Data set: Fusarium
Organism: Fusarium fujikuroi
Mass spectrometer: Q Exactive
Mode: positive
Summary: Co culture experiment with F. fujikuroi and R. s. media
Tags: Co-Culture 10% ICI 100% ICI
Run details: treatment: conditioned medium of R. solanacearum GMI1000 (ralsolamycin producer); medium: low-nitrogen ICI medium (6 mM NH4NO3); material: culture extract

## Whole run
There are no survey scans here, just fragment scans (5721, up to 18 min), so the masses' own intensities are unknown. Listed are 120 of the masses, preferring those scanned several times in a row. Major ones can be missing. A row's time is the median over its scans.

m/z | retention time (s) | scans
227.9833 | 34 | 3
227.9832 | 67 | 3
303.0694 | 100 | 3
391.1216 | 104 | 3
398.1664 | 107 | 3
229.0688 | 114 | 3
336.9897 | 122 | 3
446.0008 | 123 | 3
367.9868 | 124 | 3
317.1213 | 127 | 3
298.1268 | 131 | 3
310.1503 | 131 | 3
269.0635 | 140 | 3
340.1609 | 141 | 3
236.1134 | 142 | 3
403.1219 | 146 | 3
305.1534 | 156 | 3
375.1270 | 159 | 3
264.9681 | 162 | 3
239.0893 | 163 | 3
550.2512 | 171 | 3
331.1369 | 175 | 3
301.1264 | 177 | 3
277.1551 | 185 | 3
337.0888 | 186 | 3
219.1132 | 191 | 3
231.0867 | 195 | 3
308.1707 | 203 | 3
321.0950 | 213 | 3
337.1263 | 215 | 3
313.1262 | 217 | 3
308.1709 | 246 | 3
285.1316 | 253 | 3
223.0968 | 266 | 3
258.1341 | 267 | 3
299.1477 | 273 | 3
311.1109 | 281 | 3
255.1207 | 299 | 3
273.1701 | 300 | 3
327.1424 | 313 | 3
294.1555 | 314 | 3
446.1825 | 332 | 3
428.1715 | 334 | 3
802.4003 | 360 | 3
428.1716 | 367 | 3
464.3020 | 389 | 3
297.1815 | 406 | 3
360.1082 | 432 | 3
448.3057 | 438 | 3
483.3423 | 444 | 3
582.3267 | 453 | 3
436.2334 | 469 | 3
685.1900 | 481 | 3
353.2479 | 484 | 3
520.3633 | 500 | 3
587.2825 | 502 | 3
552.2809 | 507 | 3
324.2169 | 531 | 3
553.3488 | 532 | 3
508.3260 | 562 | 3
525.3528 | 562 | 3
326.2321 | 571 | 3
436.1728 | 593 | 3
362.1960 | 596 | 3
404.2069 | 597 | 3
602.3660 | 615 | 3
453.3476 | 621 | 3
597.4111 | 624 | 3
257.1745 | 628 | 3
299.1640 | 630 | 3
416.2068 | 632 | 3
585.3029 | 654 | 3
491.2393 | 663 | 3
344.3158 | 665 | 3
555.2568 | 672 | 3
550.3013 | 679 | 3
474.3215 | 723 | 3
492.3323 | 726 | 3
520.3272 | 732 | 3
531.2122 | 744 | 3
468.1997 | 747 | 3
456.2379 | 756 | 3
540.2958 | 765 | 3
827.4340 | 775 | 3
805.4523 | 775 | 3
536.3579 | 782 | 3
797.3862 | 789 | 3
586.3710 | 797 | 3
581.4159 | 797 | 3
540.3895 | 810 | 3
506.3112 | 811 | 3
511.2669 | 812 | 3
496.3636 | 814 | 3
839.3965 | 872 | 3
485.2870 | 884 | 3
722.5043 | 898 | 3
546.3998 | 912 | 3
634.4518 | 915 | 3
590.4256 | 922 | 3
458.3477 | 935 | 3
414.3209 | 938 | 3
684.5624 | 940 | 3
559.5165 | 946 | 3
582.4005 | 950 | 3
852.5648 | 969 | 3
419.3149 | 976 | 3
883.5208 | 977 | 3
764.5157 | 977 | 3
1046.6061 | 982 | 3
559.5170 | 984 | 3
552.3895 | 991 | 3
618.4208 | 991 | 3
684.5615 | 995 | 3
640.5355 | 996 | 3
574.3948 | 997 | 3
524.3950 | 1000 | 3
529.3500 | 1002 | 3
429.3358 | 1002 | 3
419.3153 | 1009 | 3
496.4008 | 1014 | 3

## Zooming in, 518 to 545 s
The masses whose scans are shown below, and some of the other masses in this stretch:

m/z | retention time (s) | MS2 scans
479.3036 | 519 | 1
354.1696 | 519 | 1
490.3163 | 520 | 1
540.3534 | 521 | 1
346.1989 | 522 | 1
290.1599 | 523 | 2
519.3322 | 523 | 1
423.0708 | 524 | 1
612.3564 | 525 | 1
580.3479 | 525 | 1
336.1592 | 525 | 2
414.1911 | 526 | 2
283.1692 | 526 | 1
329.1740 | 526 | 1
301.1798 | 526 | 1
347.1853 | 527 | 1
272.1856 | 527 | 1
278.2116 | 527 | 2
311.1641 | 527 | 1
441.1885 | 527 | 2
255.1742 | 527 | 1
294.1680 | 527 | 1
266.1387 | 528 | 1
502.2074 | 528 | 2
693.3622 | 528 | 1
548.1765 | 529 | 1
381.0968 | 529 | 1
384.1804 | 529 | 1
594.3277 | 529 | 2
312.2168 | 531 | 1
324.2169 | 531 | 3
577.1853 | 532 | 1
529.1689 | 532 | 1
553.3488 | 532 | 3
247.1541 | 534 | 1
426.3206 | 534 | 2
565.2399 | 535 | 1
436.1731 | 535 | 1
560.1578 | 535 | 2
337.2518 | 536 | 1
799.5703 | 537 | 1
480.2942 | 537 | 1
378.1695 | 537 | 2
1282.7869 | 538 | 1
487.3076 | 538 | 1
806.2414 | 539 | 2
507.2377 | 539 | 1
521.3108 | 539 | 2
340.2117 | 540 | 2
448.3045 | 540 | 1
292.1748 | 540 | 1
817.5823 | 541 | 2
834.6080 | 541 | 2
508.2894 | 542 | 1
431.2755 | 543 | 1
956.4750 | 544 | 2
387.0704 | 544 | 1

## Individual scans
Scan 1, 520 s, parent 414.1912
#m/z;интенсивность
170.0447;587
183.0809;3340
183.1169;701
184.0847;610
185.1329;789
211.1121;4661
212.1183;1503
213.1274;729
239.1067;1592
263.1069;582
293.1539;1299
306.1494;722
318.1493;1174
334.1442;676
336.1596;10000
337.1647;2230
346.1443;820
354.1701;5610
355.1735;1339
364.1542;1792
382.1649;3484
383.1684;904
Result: Ion C23H28NO6+, likely [M+H]+ of C23H27NO6; structure open. Confidence 0.88.
Peak formulas, by exact mass: 170.0447 C7H8NO4+; 183.0809 C13H11O+; 183.1169 C14H15+; 185.1329 C14H17+; 211.1121 C15H15O+; 213.1274 C15H17O+; 239.1067 C16H15O2+; 263.1069 C18H15O2+; 293.1539 C20H21O2+; 306.1494 C20H20NO2+; 318.1493 C21H20NO2+; 334.1442 C21H20NO3+; 336.1596 C21H22NO3+ (C2H6O3 lost); 346.1443 C22H20NO3+; 354.1701 C21H24NO4+ (C2H4O2 lost); 364.1542 C22H22NO4+; 382.1649 C22H24NO5+ (CH4O lost)

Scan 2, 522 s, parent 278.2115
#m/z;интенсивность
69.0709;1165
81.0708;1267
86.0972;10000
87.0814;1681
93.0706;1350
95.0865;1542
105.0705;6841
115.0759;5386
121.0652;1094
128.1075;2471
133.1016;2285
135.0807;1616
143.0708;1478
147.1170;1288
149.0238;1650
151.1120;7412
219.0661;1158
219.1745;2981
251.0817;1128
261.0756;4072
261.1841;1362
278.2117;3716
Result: The ion is C17H28NO2+. Confidence 0.99.
Peak formulas, by exact mass: 69.0709 C5H9+; 81.0708 C6H9+; 86.0972 C5H12N+; 87.0814 C5H11O+; 93.0706 C7H9+; 95.0865 C7H11+; 105.0705 C8H9+; 115.0759 C6H11O2+; 121.0652 C8H9O+; 128.1075 C7H14NO+; 133.1016 C10H13+; 135.0807 C9H11O+; 147.1170 C11H15+; 151.1120 C10H15O+; 219.1745 C15H23O+ (C2H5NO lost); 278.2117 precursor

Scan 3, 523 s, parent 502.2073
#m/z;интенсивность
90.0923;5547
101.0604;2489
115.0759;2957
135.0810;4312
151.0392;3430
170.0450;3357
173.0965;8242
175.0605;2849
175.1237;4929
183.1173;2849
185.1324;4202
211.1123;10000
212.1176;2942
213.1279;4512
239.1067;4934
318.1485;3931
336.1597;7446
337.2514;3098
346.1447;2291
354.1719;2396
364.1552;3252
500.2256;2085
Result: Ion C26H32NO9+, likely [M+H]+ of C26H31NO9; structure open. Confidence 0.92.
Peak formulas, by exact mass: 90.0923 C4H12NO+; 101.0604 C5H9O2+; 115.0759 C6H11O2+; 135.0810 C9H11O+; 151.0392 C8H7O3+; 170.0450 C7H8NO4+; 173.0965 C12H13O+; 175.0605 C7H11O5+; 183.1173 C14H15+; 185.1324 C14H17+; 211.1123 C15H15O+; 213.1279 C15H17O+; 239.1067 C16H15O2+; 318.1485 C21H20NO2+; 336.1597 C21H22NO3+; 354.1719 C21H24NO4+; 364.1552 C22H22NO4+

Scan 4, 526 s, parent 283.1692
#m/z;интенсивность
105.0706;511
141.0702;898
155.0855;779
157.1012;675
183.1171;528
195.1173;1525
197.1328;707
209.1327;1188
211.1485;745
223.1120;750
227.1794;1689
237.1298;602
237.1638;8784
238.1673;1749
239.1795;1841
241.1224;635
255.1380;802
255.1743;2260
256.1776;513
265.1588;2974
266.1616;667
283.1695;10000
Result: The ion is C19H23O2+. Confidence 1.00.
Peak formulas, by exact mass: 105.0706 C8H9+; 141.0702 C11H9+; 155.0855 C12H11+; 157.1012 C12H13+; 183.1171 C14H15+; 195.1173 C15H15+ (C4H8O2 lost); 197.1328 C15H17+ (C4H6O2 lost); 209.1327 C16H17+ (C3H6O2 lost); 211.1485 C16H19+ (C3H4O2 lost); 223.1120 C16H15O+ (C3H8O lost); 227.1794 C17H23+ (C2O2 lost); 237.1638 C18H21+ (CH2O2 lost); 239.1795 C18H23+ (CO2 lost); 241.1224 C16H17O2+ (C3H6 lost); 255.1380 C17H19O2+ (C2H4 lost); 255.1743 C18H23O+ (CO lost); 265.1588 C19H21O+ (H2O lost); 283.1695 precursor

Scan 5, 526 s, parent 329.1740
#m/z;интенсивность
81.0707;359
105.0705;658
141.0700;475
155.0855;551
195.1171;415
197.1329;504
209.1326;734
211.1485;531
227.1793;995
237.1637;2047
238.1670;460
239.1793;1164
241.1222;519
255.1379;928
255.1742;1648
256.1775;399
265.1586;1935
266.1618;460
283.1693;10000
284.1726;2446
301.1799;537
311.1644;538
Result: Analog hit: Gibberellin A12 | C=C1CC23CC1CCC2C1(C)CCCC(C)(C(=O)O)C1C3C(=O)O | [M+H]+ | delta -4.0313 | -H4. Ion C20H25O4+, neutral C20H24O4. The formula is firmer than the structure.
Peak formulas, by exact mass: 81.0707 C6H9+; 105.0705 C8H9+; 141.0700 C11H9+; 155.0855 C12H11+; 195.1171 C15H15+; 197.1329 C15H17+; 209.1326 C16H17+; 237.1637 C18H21+ (C2H4O4 lost); 239.1793 C18H23+ (C2H2O4 lost); 255.1742 C18H23O+ (C2H2O3 lost); 265.1586 C19H21O+ (CH2O2 + H2O lost); 283.1693 C19H23O2+ (CH2O2 lost); 311.1644 C20H23O3+ (H2O lost)

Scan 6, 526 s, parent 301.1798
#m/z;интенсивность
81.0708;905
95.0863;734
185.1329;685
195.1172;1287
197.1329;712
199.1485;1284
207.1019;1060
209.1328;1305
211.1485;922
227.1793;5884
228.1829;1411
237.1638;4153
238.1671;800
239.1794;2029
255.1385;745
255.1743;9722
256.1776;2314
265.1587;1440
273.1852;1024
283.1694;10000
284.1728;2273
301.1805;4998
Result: The ion is C19H25O3+. Confidence 1.00.
Peak formulas, by exact mass: 81.0708 C6H9+; 95.0863 C7H11+; 185.1329 C14H17+; 195.1172 C15H15+; 197.1329 C15H17+; 199.1485 C15H19+; 207.1019 C12H15O3+ (C7H10 lost); 209.1328 C16H17+ (C3H8O3 lost); 211.1485 C16H19+ (C3H6O3 lost); 227.1793 C17H23+ (C2H2O3 lost); 237.1638 C18H21+ (CH2O2 + H2O lost); 239.1794 C18H23+ (CH2O3 lost); 255.1385 C17H19O2+ (C2H6O lost); 255.1743 C18H23O+ (CH2O2 lost); 265.1587 C19H21O+ (2 H2O lost); 273.1852 C18H25O2+ (CO lost); 283.1694 C19H23O2+ (H2O lost); 301.1805 precursor

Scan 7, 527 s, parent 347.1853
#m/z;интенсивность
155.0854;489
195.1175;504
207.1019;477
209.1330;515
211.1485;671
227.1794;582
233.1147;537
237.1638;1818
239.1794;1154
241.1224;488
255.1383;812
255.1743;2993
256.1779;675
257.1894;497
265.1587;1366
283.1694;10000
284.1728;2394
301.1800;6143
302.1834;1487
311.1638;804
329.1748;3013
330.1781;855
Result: Ion C20H27O5+, likely [M+H]+ of C20H26O5; structure open. Confidence 0.92.
Candidates for C20H26O5 [M+H]+, with the chance of each: 2beta-methyl-gibberellin A4, C=C1CC23CC1CCC2C12CC(C)C(O)C(C)(C(=O)O1)C2C3C(=O)O, p=7%; 1beta-methyl-gibberellin A4, C=C1CC23CC1CCC2C12OC(=O)C(C)(C(O)CC1C)C2C3C(=O)O, p=6%; Gibberellin A44, C=C1CC23CC1(O)CCC2C12CCCC(C)(C(=O)OC1)C2C3C(=O)O, p=6%; Gibberellin A37, C=C1CC23CC1CCC2C12CCC(O)C(C)(C(=O)OC1)C2C3C(=O)O, p=4%; not listed, p=77%
Peak formulas, by exact mass: 155.0854 C12H11+; 195.1175 C15H15+; 207.1019 C12H15O3+; 209.1330 C16H17+; 211.1485 C16H19+; 227.1794 C17H23+; 237.1638 C18H21+; 239.1794 C18H23+; 241.1224 C16H17O2+; 255.1383 C17H19O2+ (C3H8O3 lost); 255.1743 C18H23O+ (C2H4O4 lost); 265.1587 C19H21O+; 283.1694 C19H23O2+ (CH2O2 + H2O lost); 301.1800 C19H25O3+ (CH2O2 lost); 311.1638 C20H23O3+ (2 H2O lost); 329.1748 C20H25O4+ (H2O lost)

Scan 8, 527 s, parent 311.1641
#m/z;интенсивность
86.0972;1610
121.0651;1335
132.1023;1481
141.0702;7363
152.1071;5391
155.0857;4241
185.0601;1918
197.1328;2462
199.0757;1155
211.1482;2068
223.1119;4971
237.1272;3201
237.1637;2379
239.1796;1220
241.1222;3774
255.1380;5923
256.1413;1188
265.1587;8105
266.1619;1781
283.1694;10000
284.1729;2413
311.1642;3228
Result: Elutes with scan 5, and together they fit one molecule, C20H24O4, as [M+H]+ there and [M+H-H2O]+ here. From this scan alone: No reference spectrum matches. No formula scored well. Losses from the precursor: CO to 283.1694, CH2O2 to 265.1587, C2H2O3 to 237.1637. Small ions: 155.0857 C12H11+, 141.0702 C11H9+, 132.1023 C6H14NO2+, 121.0651 C8H9O+, 86.0972 C5H12N+. Commonly read as 86.0972 (leucine or isoleucine immonium), though other structures fit.

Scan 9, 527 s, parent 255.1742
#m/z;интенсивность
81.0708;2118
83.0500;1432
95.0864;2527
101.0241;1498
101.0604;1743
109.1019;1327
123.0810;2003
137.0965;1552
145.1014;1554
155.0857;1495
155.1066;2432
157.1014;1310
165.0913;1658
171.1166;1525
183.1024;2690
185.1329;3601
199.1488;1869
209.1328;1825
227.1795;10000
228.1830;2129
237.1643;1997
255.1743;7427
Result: The ion is C18H23O+. Confidence 0.98.
Peak formulas, by exact mass: 81.0708 C6H9+; 83.0500 C5H7O+; 95.0864 C7H11+; 109.1019 C8H13+; 123.0810 C8H11O+; 137.0965 C9H13O+; 145.1014 C11H13+; 155.0857 C12H11+; 157.1014 C12H13+ (C6H10O lost); 171.1166 C13H15+ (C5H8O lost); 185.1329 C14H17+ (C4H6O lost); 199.1488 C15H19+ (C3H4O lost); 209.1328 C16H17+ (C2H6O lost); 227.1795 C17H23+ (CO lost); 237.1643 C18H21+ (H2O lost); 255.1743 precursor

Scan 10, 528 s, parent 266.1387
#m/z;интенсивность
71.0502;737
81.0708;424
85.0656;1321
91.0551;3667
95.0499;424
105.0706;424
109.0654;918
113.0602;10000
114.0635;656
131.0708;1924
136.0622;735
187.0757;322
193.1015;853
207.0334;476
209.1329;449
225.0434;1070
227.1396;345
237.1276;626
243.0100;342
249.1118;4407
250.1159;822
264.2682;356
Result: Ion C14H20NO4+, likely [M+NH4]+ of C14H16O4; structure open. Confidence 0.99.
Peak formulas, by exact mass: 71.0502 C4H7O+; 81.0708 C6H9+; 85.0656 C5H9O+; 91.0551 C7H7+; 95.0499 C6H7O+; 105.0706 C8H9+; 109.0654 C7H9O+; 113.0602 C6H9O2+; 131.0708 C6H11O3+; 249.1118 C14H17O4+ (NH3 lost)

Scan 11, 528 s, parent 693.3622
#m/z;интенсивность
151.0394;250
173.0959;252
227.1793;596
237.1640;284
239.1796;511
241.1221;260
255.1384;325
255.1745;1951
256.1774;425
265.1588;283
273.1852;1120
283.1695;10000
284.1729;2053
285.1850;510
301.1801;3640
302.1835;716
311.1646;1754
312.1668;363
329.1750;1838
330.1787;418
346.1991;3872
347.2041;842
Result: Comes out with scan 7, and the two masses fit one molecule, C20H26O5, as [M+H]+ there and [2M+H]+ here. That would make the ion C40H53O10+.
Candidates for C20H26O5 [2M+H]+, with the chance of each: Gibberellin A44, C=C1CC23CC1(O)CCC2C12CCCC(C)(C(=O)OC1)C2C3C(=O)O, p=10%; not listed, p=90%
Peak formulas, by exact mass: 227.1793 C17H23+; 239.1796 C18H23+; 255.1745 C18H23O+; 273.1852 C18H25O2+; 283.1695 C19H23O2+; 285.1850 C19H25O2+; 301.1801 C19H25O3+; 311.1646 C20H23O3+; 329.1750 C20H25O4+

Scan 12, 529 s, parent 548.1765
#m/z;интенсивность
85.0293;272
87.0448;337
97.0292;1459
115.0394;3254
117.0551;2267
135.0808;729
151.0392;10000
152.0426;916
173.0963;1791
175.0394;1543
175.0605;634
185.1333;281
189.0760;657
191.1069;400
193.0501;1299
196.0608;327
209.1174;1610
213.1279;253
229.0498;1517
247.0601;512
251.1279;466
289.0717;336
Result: Tentative composition C26H30NO12+. Confidence 0.73.
Peak formulas, by exact mass: 97.0292 C5H5O2+; 115.0394 C5H7O3+; 117.0551 C5H9O3+; 135.0808 C9H11O+; 151.0392 C8H7O3+; 173.0963 C12H13O+; 175.0394 C10H7O3+; 175.0605 C7H11O5+; 189.0760 C8H13O5+; 193.0501 C10H9O4+; 209.1174 C12H17O3+; 229.0498 C13H9O4+; 247.0601 C13H11O5+; 251.1279 C14H19O4+

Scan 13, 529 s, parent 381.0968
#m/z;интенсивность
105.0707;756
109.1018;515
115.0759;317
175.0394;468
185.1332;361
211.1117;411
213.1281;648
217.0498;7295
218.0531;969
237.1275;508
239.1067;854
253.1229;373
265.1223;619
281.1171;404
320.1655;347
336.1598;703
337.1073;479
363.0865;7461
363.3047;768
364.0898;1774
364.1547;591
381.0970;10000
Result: The ion is C21H17O7+. Confidence 0.99.
Peak formulas, by exact mass: 105.0707 C8H9+; 175.0394 C10H7O3+; 217.0498 C12H9O4+; 265.1223 C18H17O2+; 281.1171 C18H17O3+ (C3O4 lost); 337.1073 C20H17O5+ (CO2 lost); 363.0865 C21H15O6+ (H2O lost); 381.0970 precursor

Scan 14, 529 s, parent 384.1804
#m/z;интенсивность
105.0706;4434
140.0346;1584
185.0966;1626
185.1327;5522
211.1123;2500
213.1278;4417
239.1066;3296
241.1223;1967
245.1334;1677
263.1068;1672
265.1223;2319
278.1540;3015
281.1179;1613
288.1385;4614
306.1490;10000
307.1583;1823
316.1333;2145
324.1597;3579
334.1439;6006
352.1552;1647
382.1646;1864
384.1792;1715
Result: The ion is C22H26NO5+. Confidence 0.97.
Peak formulas, by exact mass: 105.0706 C8H9+; 140.0346 C6H6NO3+; 185.0966 C13H13O+; 185.1327 C14H17+; 211.1123 C15H15O+; 213.1278 C15H17O+; 239.1066 C16H15O2+; 241.1223 C16H17O2+; 245.1334 C19H17+; 263.1068 C18H15O2+; 265.1223 C18H17O2+; 278.1540 C19H20NO+; 281.1179 C18H17O3+; 288.1385 C20H18NO+; 306.1490 C20H20NO2+ (C2H6O3 lost); 307.1583 C20H21NO2+•; 316.1333 C21H18NO2+; 324.1597 C20H22NO3+ (C2H4O2 lost); 334.1439 C21H20NO3+; 352.1552 C21H22NO4+ (CH4O lost); 384.1792 precursor

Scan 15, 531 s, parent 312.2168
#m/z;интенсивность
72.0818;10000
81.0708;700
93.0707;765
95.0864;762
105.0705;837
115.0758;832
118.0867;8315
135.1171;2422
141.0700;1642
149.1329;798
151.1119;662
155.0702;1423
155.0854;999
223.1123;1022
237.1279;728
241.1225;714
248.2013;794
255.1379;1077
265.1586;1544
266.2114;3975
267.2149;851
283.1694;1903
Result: Ion C17H30NO4+, likely [M+H]+ of C17H29NO4; structure open. Confidence 0.95. Likely class: Carboxylic acids and derivatives.
Candidates for C17H29NO4 [M+H]+, with the chance of each: CCCCCC1C(=O)CCC1CC(=O)NC(C(=O)O)C(C)C (in silico), p=14%; not listed, p=86%
Peak formulas, by exact mass: 72.0818 C4H10N+; 81.0708 C6H9+; 93.0707 C7H9+; 95.0864 C7H11+; 105.0705 C8H9+; 115.0758 C6H11O2+; 118.0867 C5H12NO2+; 135.1171 C10H15+; 141.0700 C11H9+; 149.1329 C11H17+; 151.1119 C10H15O+; 155.0702 C8H11O3+; 155.0854 C12H11+; 248.2013 C16H26NO+ (CH2O2 + H2O lost); 266.2114 C16H28NO2+ (CH2O2 lost)

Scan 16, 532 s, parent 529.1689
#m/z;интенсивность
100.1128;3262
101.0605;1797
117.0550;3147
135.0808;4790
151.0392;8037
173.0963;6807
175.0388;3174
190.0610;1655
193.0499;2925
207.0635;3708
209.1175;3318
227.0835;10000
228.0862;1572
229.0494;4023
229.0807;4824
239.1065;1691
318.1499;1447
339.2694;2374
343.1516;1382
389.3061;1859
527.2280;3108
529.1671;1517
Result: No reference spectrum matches. No formula scored well. Small ions: 135.0808 C9H11O+, 117.0550 C5H9O3+, 101.0605 C5H9O2+, 100.1128 C6H14N+.

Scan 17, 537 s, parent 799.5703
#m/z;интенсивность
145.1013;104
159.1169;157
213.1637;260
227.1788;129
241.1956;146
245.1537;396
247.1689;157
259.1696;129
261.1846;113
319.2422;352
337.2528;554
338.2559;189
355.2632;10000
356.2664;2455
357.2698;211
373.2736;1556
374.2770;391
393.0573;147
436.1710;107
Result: The ion is C48H79O9+. Another ion of the same compound would help confirm this. Confidence 0.91.
Peak formulas, by exact mass: 337.2528 C24H33O+; 355.2632 C24H35O2+; 373.2736 C24H37O3+

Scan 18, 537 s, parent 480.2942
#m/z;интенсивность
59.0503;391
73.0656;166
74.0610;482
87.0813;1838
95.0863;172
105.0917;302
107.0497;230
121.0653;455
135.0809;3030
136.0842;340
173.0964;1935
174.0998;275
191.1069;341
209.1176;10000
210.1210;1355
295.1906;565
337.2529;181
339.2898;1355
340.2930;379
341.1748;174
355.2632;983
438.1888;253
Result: Tentative composition C26H42NO7+. Confidence 0.57.
Peak formulas, by exact mass: 74.0610 C3H8NO+; 87.0813 C5H11O+; 121.0653 C8H9O+; 135.0809 C9H11O+; 173.0964 C12H13O+; 209.1176 C12H17O3+; 295.1906 C17H27O4+; 339.2898 C21H39O3+; 355.2632 C24H35O2+

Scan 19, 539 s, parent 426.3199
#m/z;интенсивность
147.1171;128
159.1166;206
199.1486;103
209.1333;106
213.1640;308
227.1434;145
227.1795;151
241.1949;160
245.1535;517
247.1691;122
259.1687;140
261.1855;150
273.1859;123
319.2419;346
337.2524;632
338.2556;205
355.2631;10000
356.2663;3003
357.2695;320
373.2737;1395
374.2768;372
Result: Level 2: cholic acid | C24H40O5 | [M+NH4]+ | CC(CCC(=O)O)C1CCC2C3C(O)CC4CC(O)CCC4(C)C3CC(O)C12C.
Peak formulas, by exact mass: 213.1640 C16H21+; 337.2524 C24H33O+; 355.2631 C24H35O2+

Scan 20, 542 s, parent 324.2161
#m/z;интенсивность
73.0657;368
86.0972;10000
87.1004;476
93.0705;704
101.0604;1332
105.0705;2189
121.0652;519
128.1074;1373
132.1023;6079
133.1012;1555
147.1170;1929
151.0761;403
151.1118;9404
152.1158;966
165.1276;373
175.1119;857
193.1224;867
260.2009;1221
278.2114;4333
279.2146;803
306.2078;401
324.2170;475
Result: [M+H]+ of JA-L-Ile (C18H29NO4); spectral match. CCC=CCC1C(=O)CCC1CC(=O)NC(C(=O)O)C(C)CC No standard was run, so an isomer is possible. Compound class: Organic acids and derivatives > Carboxylic acids and derivatives.
Peak formulas, by exact mass: 86.0972 C5H12N+; 93.0705 C7H9+; 105.0705 C8H9+; 128.1074 C7H14NO+; 132.1023 C6H14NO2+; 133.1012 C10H13+; 147.1170 C11H15+; 151.0761 C9H11O2+; 151.1118 C10H15O+; 165.1276 C11H17O+; 175.1119 C12H15O+; 193.1224 C12H17O2+; 260.2009 C17H26NO+ (CH2O2 + H2O lost); 278.2114 C17H28NO2+ (CH2O2 lost); 306.2078 C18H28NO3+ (H2O lost); 324.2170 precursor

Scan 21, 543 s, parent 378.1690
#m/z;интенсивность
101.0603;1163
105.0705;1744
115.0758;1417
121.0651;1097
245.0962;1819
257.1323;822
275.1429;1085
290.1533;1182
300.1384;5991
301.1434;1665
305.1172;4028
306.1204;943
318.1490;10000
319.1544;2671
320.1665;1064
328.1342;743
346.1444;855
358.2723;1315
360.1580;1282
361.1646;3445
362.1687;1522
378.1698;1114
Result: The ion is C23H24NO4+. Another ion of the same compound would help confirm this. Confidence 0.90.
Peak formulas, by exact mass: 101.0603 C5H9O2+; 105.0705 C8H9+; 115.0758 C6H11O2+; 121.0651 C8H9O+; 245.0962 C18H13O+; 257.1323 C20H17+; 275.1429 C20H19O+; 290.1533 C20H20NO+ (C3H4O3 lost); 300.1384 C21H18NO+ (C2H6O3 lost); 305.1172 C20H17O3+ (C3H7NO lost); 318.1490 C21H20NO2+ (C2H4O2 lost); 320.1665 C21H22NO2+ (C2H2O2 lost); 328.1342 C22H18NO2+; 346.1444 C22H20NO3+ (CH4O lost); 378.1698 precursor

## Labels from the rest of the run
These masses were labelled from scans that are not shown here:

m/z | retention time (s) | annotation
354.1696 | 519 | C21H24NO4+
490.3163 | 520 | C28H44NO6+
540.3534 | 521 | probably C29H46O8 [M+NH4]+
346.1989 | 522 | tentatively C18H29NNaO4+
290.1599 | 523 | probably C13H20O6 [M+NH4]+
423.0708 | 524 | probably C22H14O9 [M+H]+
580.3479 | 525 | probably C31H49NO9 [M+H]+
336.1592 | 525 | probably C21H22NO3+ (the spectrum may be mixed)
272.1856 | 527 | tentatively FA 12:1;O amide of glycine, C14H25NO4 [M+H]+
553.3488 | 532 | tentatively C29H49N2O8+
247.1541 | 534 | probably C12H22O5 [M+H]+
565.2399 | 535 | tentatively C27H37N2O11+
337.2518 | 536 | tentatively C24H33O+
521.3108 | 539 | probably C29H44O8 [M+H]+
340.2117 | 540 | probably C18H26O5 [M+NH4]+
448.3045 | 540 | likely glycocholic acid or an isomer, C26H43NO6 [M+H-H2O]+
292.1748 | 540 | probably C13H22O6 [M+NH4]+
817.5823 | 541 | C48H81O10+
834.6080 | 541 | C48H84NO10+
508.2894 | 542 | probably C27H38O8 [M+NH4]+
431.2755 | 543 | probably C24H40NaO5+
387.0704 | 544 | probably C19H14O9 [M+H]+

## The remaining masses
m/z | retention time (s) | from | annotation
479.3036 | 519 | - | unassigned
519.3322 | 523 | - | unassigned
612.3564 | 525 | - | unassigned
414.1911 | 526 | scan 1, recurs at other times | probably C23H27NO6 [M+H]+ (perhaps background, or a peak's tail)
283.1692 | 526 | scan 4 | C19H23O2+
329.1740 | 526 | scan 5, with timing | probably [M+H-H2O]+ of the molecule that gives 347.1853 (C20H26O5)
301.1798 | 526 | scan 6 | C19H25O3+
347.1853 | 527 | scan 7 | probably C20H26O5 [M+H]+
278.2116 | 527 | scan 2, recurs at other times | C17H28NO2+ (perhaps background, or a peak's tail)
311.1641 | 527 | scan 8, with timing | probably [M+H-2H2O]+ of the molecule that gives 347.1853 (C20H26O5)
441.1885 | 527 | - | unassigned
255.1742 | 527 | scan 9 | C18H23O+
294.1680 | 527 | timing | probably [M+Na]+ of the molecule that gives 272.1856 (tentatively FA 12:1;O amide of glycine)
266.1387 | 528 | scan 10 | probably C14H16O4 [M+NH4]+
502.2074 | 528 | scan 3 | probably C26H31NO9 [M+H]+
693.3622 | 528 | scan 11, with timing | probably [2M+H]+ of the molecule that gives 347.1853 (C20H26O5)
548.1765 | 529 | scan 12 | tentatively C26H30NO12+
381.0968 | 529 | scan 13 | C21H17O7+
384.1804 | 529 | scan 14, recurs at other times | C22H26NO5+ (perhaps background, or a peak's tail)
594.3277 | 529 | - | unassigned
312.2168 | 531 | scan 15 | probably C17H29NO4 [M+H]+
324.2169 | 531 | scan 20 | putatively JA-L-Ile or an isomer, C18H29NO4 [M+H]+
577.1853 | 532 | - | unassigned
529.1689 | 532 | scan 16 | unassigned
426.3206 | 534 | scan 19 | putatively cholic acid, C24H40O5 [M+NH4]+
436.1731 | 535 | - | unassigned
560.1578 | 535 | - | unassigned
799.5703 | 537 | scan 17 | probably C48H79O9+
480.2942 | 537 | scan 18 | tentatively C26H42NO7+
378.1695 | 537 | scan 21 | probably C23H24NO4+
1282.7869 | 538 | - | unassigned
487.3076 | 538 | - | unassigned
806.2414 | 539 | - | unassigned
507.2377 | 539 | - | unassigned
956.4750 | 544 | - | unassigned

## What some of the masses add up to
- At 527 s, 4 masses probably come from one molecule, C20H26O5: 347.1853 [M+H]+, 329.1740 [M+H-H2O]+, 311.1641 [M+H-2H2O]+ and 693.3622 [2M+H]+.
- At 527 s, 2 masses probably come from one molecule, tentatively FA 12:1;O amide of glycine (C14H25NO4): 272.1856 [M+H]+ and 294.1680 [M+Na]+.